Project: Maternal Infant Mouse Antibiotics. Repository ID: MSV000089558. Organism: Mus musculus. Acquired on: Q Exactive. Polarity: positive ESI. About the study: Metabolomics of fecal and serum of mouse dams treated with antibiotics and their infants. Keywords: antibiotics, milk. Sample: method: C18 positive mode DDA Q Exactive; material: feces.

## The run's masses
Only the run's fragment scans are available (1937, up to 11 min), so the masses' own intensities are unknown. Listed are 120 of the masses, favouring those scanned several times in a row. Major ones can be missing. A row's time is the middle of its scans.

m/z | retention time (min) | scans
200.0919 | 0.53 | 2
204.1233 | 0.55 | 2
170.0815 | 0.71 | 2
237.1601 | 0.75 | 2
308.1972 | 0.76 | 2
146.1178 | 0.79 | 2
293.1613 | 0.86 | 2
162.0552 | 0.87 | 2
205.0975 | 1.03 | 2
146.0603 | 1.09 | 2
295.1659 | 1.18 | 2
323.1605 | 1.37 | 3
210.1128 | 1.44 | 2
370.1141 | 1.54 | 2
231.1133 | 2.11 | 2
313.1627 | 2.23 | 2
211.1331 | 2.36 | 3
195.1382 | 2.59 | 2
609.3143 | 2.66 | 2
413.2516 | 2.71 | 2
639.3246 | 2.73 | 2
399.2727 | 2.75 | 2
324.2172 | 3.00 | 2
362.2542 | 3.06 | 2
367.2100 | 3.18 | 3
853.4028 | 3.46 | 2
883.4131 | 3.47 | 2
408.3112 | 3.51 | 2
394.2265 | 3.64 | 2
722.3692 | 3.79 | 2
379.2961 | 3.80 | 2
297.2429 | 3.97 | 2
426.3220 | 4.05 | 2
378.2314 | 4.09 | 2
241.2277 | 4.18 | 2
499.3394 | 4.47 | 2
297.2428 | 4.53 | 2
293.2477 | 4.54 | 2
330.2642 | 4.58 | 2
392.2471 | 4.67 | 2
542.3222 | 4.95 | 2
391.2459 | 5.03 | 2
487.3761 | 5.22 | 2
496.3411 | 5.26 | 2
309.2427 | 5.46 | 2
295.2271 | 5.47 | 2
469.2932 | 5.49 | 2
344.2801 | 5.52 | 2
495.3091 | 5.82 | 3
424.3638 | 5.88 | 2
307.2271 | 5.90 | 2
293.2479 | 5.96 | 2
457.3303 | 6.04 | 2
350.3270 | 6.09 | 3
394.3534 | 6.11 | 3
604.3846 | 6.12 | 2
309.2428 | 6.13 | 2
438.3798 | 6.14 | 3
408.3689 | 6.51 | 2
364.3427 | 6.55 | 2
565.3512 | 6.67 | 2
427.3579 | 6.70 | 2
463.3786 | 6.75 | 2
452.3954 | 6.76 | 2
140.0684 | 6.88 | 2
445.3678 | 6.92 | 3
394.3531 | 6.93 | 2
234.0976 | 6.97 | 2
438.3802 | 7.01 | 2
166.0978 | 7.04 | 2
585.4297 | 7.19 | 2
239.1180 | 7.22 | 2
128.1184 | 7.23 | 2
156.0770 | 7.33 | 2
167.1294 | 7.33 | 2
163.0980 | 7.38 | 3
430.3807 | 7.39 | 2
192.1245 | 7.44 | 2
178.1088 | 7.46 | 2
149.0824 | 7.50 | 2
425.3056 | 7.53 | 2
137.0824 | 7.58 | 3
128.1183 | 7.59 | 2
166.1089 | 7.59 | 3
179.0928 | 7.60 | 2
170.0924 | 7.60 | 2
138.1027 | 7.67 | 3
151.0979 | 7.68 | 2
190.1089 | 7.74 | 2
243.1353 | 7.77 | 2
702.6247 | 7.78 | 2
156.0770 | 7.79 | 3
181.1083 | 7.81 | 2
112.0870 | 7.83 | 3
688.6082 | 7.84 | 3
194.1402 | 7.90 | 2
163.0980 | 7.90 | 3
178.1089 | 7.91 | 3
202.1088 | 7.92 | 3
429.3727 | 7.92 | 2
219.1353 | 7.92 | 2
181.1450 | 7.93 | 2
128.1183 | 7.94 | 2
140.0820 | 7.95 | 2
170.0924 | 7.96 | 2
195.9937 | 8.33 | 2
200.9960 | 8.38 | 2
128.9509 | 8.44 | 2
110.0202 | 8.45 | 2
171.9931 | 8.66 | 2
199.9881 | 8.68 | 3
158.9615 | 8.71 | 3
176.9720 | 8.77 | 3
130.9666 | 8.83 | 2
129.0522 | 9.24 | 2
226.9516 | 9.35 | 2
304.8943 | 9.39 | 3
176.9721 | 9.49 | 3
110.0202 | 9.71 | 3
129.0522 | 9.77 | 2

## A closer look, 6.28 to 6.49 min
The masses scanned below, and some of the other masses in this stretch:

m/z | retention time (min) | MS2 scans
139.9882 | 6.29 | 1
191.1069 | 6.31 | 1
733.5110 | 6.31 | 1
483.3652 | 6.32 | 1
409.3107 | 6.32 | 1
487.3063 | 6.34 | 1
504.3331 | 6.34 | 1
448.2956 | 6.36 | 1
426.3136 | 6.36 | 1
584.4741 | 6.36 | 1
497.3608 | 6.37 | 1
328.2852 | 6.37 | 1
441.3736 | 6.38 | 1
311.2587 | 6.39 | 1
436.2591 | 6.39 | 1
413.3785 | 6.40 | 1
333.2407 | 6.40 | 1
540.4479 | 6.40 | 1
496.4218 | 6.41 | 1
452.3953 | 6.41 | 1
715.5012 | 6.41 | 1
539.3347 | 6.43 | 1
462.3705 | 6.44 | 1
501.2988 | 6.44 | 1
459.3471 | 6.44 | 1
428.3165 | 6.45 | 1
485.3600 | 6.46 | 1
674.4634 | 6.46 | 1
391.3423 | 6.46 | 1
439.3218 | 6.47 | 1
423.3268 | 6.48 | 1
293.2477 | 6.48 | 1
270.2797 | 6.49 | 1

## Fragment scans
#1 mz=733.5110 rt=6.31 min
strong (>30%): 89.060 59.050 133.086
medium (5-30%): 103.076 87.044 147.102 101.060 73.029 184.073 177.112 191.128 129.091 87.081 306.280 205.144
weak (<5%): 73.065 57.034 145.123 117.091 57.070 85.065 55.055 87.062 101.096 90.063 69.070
Ion formula probably C40H69N4O8+. Another ion of the same compound would help confirm this. Estimated probability 0.79.
Peak assignments:
306.280 C20H36NO+
205.144 C10H21O4+
191.128 C9H19O4+
147.102 C7H15O3+
145.123 C8H17O2+
129.091 C7H13O2+
117.091 C6H13O2+
103.076 C5H11O2+
101.060 C5H9O2+
87.081 C5H11O+
87.044 C4H7O2+
73.065 C4H9O+
73.029 C3H5O2+
59.050 C3H7O+
57.070 C4H9+
57.034 C3H5O+

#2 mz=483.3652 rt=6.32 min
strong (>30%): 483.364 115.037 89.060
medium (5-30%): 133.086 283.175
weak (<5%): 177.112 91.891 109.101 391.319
Ion C26H52NaO6+, likely [M+Na]+ of C26H52O6; structure open. Estimated probability 0.80.
Peak assignments:
483.364 precursor
115.037 C3H8NaO3+

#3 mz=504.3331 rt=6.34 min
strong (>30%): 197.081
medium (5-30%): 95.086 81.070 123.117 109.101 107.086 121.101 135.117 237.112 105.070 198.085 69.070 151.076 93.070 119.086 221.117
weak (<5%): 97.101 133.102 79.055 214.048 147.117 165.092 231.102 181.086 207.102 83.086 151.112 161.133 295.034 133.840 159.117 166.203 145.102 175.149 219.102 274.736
Ion C29H46NO6+, likely [M+NH4]+ of C29H42O6; structure open. Estimated probability 0.87.
Peak assignments:
237.112 C13H17O4+
231.102 C14H15O3+
221.117 C13H17O3+
197.081 C10H13O4+
181.086 C10H13O3+
165.092 C10H13O2+
151.076 C9H11O2+
147.117 C11H15+
135.117 C10H15+
133.102 C10H13+
123.117 C9H15+
121.101 C9H13+
119.086 C9H11+
109.101 C8H13+
107.086 C8H11+
105.070 C8H9+
97.101 C7H13+
95.086 C7H11+
93.070 C7H9+
81.070 C6H9+
79.055 C6H7+
69.070 C5H9+

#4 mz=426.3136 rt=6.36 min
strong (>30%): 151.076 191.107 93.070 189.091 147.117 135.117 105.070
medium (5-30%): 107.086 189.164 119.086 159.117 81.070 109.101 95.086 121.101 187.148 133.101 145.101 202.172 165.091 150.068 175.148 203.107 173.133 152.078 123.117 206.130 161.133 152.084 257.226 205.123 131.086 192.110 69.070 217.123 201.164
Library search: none. Ranked ion formulas (unconfirmed): C24H45NO3P+, score 0.20. Low-mass fragments fit 173.133 C13H17+, 165.091 C10H13O2+, 161.133 C12H17+, 159.117 C12H15+, 151.076 C9H11O2+, 147.117 C11H15+, 145.101 C11H13+, 135.117 C10H15+, 133.101 C10H13+, 131.086 C10H11+, 123.117 C9H15+, 121.101 C9H13+, 119.086 C9H11+, 109.101 C8H13+, 107.086 C8H11+, 105.070 C8H9+, 95.086 C7H11+, 93.070 C7H9+, 81.070 C6H9+, 69.070 C5H9+.

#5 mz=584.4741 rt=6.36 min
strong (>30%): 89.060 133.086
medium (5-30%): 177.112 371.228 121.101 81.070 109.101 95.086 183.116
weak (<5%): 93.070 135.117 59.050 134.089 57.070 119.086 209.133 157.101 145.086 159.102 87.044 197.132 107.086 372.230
Tentatively CCCCCCCCCCCCCCOCCOCCOCCOCCOCCOCCOCCOCCO or a related isomer (C30H62O9, [M+NH4]+). Estimated probability 0.56.
Peak assignments:
371.228 C16H35O9+
209.133 C16H17+
183.116 C14H15+
177.112 C8H17O4+
135.117 C10H15+
133.086 C6H13O3+
121.101 C9H13+
119.086 C9H11+
109.101 C8H13+
95.086 C7H11+
93.070 C7H9+
89.060 C4H9O2+
81.070 C6H9+
59.050 C3H7O+
57.070 C4H9+

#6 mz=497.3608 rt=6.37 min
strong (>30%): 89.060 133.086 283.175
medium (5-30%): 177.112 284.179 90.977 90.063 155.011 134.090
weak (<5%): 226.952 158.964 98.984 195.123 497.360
Ion formula probably C30H50NaO4+. Another ion of the same compound would help confirm this. Estimated probability 0.67.

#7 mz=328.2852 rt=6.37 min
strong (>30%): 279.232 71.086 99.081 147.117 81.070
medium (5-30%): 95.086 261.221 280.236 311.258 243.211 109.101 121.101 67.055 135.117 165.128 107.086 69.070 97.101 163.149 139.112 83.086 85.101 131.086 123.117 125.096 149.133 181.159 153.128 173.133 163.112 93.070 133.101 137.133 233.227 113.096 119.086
Ion C19H38NO3+, likely [M+NH4]+ of C19H34O3; structure open. Estimated probability 0.89.
Peak assignments:
311.258 C19H35O3+ (loss of NH3)
279.232 C18H31O2+
261.221 C18H29O+
243.211 C18H27+
233.227 C17H29+
181.159 C12H21O+
173.133 C13H17+
165.128 C11H17O+
163.149 C12H19+
163.112 C11H15O+
153.128 C10H17O+
149.133 C11H17+
147.117 C11H15+
139.112 C9H15O+
137.133 C10H17+
135.117 C10H15+
133.101 C10H13+
131.086 C10H11+
125.096 C8H13O+
123.117 C9H15+
121.101 C9H13+
119.086 C9H11+
113.096 C7H13O+
109.101 C8H13+
107.086 C8H11+
99.081 C6H11O+
97.101 C7H13+
95.086 C7H11+
93.070 C7H9+
85.101 C6H13+
83.086 C6H11+
81.070 C6H9+
71.086 C5H11+
69.070 C5H9+
67.055 C5H7+

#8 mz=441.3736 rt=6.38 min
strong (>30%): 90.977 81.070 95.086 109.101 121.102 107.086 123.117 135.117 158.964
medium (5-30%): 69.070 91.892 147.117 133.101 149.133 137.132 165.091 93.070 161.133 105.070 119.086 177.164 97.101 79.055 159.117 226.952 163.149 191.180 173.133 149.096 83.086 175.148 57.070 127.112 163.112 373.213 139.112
Ion C30H49O2+, likely [M+H]+ of C30H48O2; structure open. Estimated probability 0.86. Likely class: Prenol lipids.
Peak assignments:
191.180 C14H23+
177.164 C13H21+
175.148 C13H19+
173.133 C13H17+
165.091 C10H13O2+
163.149 C12H19+
163.112 C11H15O+
161.133 C12H17+
159.117 C12H15+
149.133 C11H17+
149.096 C10H13O+
147.117 C11H15+
139.112 C9H15O+
137.132 C10H17+
135.117 C10H15+
133.101 C10H13+
127.112 C8H15O+
123.117 C9H15+
121.102 C9H13+
119.086 C9H11+
109.101 C8H13+
107.086 C8H11+
105.070 C8H9+
97.101 C7H13+
95.086 C7H11+
93.070 C7H9+
83.086 C6H11+
81.070 C6H9+
79.055 C6H7+
69.070 C5H9+
57.070 C4H9+
Candidates for C30H48O2 [M+H]+, with the chance of each:
11-oxo-alpha-amyrin, CC1CCC2(C)CCC3(C)C(=CC(=O)C4C5(C)CCC(O)C(C)(C)C5CCC43C)C2C1C 7%
CC(C)=CCCC(C)=CCCC(C)=CCCC=C(C)CCC=C(C)CCC=C(C)C(=O)O 5%
not listed 88%

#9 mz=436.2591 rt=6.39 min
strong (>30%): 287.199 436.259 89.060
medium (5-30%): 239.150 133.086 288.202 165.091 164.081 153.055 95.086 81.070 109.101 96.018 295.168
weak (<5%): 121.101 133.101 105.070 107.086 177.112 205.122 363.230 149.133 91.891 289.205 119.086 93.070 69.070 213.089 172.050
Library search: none. No formula scored well. Low-mass fragments fit 165.091 C10H13O2+, 153.055 C8H9O3+, 133.086 C6H13O3+, 109.101 C8H13+, 95.086 C7H11+, 89.060 C4H9O2+, 81.070 C6H9+. Commonly read as 133.086 (polyethylene glycol unit), 89.060 (polyethylene glycol unit), though other structures fit.

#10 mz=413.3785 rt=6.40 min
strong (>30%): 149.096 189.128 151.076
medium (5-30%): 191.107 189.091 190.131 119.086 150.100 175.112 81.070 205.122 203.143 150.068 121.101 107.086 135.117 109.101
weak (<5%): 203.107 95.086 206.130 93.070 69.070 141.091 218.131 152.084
Tentatively alpha-Tocopherol, Cc1c(C)c2c(c(C)c1O)CCC(C)(CCCC(C)CCCC(C)CCCC(C)C)O2 or a related isomer (C29H50O2, [M+H-H2O]+). Estimated probability 0.50.
Peak assignments:
203.143 C14H19O+
189.128 C13H17O+
175.112 C12H15O+
149.096 C10H13O+
135.117 C10H15+
121.101 C9H13+
119.086 C9H11+
109.101 C8H13+
107.086 C8H11+
95.086 C7H11+
81.070 C6H9+

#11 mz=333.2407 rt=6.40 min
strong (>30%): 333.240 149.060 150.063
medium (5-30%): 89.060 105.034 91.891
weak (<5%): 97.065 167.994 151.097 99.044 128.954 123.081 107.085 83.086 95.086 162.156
Elutes with scan 7, and together they fit one molecule, C19H34O3, as [M+NH4]+ there and [M+Na]+ here. That would make the ion C19H34NaO3+.

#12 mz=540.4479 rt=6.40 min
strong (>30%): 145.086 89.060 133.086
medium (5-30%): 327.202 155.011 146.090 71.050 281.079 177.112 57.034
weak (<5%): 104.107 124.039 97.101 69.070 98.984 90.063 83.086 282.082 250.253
Tentatively CCCCCCCCCCCCCCOCCOCCOCCOCCOCCOCCOCCO or a related isomer (C28H58O8, [M+NH4]+). Estimated probability 0.57. Likely class: Organooxygen compounds. This scan alone may not settle the call.
Peak assignments:
327.202 C14H31O8+
145.086 C7H13O3+
97.101 C7H13+
71.050 C4H7O+
69.070 C5H9+
57.034 C3H5O+

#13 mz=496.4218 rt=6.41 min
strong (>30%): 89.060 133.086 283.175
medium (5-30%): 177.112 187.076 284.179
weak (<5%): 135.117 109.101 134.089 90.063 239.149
Ion C26H58NO7+, likely [M+NH4]+ of C26H54O7; structure open. Estimated probability 0.89.
Peak assignments:
283.175 C12H27O7+
135.117 C10H15+

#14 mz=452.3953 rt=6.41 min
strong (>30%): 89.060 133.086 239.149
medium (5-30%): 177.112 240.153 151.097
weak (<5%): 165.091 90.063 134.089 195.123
Likely CCCCCCCCCCCCCCOCCOCCOCCOCCOCCO or a close isomer (C24H50O6, [M+NH4]+). Estimated probability 0.74. Likely class: Organooxygen compounds.
Peak assignments:
239.149 C10H23O6+
165.091 C10H13O2+
151.097 C6H15O4+

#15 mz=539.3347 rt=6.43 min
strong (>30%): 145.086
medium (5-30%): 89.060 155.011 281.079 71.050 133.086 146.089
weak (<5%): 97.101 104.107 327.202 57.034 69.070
Ion formula probably C26H52O9P+.
Peak assignments:
281.079 C10H18O7P+
155.011 C3H8O5P+
145.086 C7H13O3+
133.086 C6H13O3+
97.101 C7H13+
89.060 C4H9O2+
71.050 C4H7O+

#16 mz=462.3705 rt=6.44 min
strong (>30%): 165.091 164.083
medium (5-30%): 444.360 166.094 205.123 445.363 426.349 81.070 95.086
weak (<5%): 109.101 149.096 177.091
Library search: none. Ranked ion formulas (unconfirmed): C25H53NO4P+, score 0.57; C27H48N3O3+, score 0.41. Top candidate: [M+H]+ of C25H52NO4P. If C25H53NO4P+: fragments: 444.360 C25H51NO3P+, 109.101 C8H13+, 95.086 C7H11+, 81.070 C6H9+. Precursor loses H2O to 444.360.

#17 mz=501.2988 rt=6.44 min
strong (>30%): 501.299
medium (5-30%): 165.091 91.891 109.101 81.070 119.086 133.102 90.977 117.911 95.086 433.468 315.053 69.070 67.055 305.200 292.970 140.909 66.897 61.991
Ion C31H42NaO4+, likely [M+Na]+ of C31H42O4; structure open. Another ion of the same compound would help confirm this. Estimated probability 0.77.
Peak assignments:
501.299 precursor
165.091 C10H13O2+
133.102 C10H13+
119.086 C9H11+
109.101 C8H13+
95.086 C7H11+
81.070 C6H9+
69.070 C5H9+
67.055 C5H7+

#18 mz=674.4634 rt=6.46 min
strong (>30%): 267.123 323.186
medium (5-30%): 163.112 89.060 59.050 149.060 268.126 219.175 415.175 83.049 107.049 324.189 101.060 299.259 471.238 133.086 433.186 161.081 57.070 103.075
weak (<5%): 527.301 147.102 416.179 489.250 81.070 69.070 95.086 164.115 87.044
Ion C39H64NO8+, likely [M+NH4]+ of C39H60O8; structure open. Estimated probability 0.92.
Peak assignments:
489.250 C27H37O8+
433.186 C23H29O8+
323.186 C18H27O5+
299.259 C18H35O3+
267.123 C14H19O5+
219.175 C15H23O+
163.112 C11H15O+
161.081 C7H13O4+
149.060 C9H9O2+
147.102 C7H15O3+
107.049 C7H7O+
103.075 C5H11O2+
101.060 C5H9O2+
83.049 C5H7O+
81.070 C6H9+
59.050 C3H7O+
57.070 C4H9+
Candidates for C39H60O8 [M+NH4]+, with the chance of each:
CC(C)(C)c1cc(CCC(=O)OCC(CO)(CO)COC(=O)CCc2cc(C(C)(C)C)c(O)c(C(C)(C)C)c2)cc(C(C)(C)C)c1O 60%
not listed 40%

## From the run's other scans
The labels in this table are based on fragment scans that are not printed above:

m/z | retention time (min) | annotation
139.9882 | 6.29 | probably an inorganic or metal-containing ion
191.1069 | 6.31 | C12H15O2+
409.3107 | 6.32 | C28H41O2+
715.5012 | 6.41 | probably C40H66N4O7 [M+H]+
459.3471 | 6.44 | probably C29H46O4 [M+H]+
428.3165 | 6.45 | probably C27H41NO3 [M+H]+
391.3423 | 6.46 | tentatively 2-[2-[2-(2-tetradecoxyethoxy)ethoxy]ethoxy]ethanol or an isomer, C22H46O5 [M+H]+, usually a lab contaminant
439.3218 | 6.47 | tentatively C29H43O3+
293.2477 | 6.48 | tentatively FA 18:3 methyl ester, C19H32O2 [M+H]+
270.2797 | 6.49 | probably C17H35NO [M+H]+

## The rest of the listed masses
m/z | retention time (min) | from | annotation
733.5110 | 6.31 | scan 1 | tentatively C40H69N4O8+
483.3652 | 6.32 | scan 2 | probably C26H52O6 [M+Na]+
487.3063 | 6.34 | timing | probably [M+H]+ of the molecule that gives 504.3331 (C29H42O6)
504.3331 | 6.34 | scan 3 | probably C29H42O6 [M+NH4]+
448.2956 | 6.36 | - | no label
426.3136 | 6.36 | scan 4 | no label
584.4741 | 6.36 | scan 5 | tentatively CCCCCCCCCCCCCCOCCOCCOCCOCCOCCOCCOCCOCCO or an isomer, C30H62O9 [M+NH4]+, usually a lab contaminant
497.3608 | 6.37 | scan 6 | tentatively C30H50NaO4+
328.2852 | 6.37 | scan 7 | probably C19H34O3 [M+NH4]+
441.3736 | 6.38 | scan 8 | probably C30H48O2 [M+H]+
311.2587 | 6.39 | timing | probably [M+H]+ of the molecule that gives 328.2852 (C19H34O3)
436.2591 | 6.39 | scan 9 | no label
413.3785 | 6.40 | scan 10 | tentatively alpha-Tocopherol or an isomer, C29H50O2 [M+H-H2O]+
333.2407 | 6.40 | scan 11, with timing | probably [M+Na]+ of the molecule that gives 328.2852 (C19H34O3)
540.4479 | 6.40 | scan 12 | tentatively CCCCCCCCCCCCCCOCCOCCOCCOCCOCCOCCOCCO or an isomer, C28H58O8 [M+NH4]+, usually a lab contaminant
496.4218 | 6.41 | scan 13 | probably C26H54O7 [M+NH4]+, in a PEG-type series, so probably a contaminant
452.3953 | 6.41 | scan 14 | likely CCCCCCCCCCCCCCOCCOCCOCCOCCOCCO or an isomer, C24H50O6 [M+NH4]+, usually a lab contaminant
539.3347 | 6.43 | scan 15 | tentatively C26H52O9P+
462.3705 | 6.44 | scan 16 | no label
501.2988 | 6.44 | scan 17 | probably C31H42O4 [M+Na]+
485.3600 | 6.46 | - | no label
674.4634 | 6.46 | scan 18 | probably C39H60O8 [M+NH4]+
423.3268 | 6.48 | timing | probably [M+H-2H2O]+ of the molecule that gives 459.3471 (C29H46O4)

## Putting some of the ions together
- At 6.34 min, 2 masses probably come from one molecule, C29H42O6: 504.3331 [M+NH4]+ and 487.3063 [M+H]+.
- At 6.37 min, 3 masses probably come from one molecule, C19H34O3: 328.2852 [M+NH4]+, 311.2587 [M+H]+ and 333.2407 [M+Na]+.
- At 6.44 min, 2 masses probably come from one molecule, C29H46O4: 459.3471 [M+H]+ and 423.3268 [M+H-2H2O]+.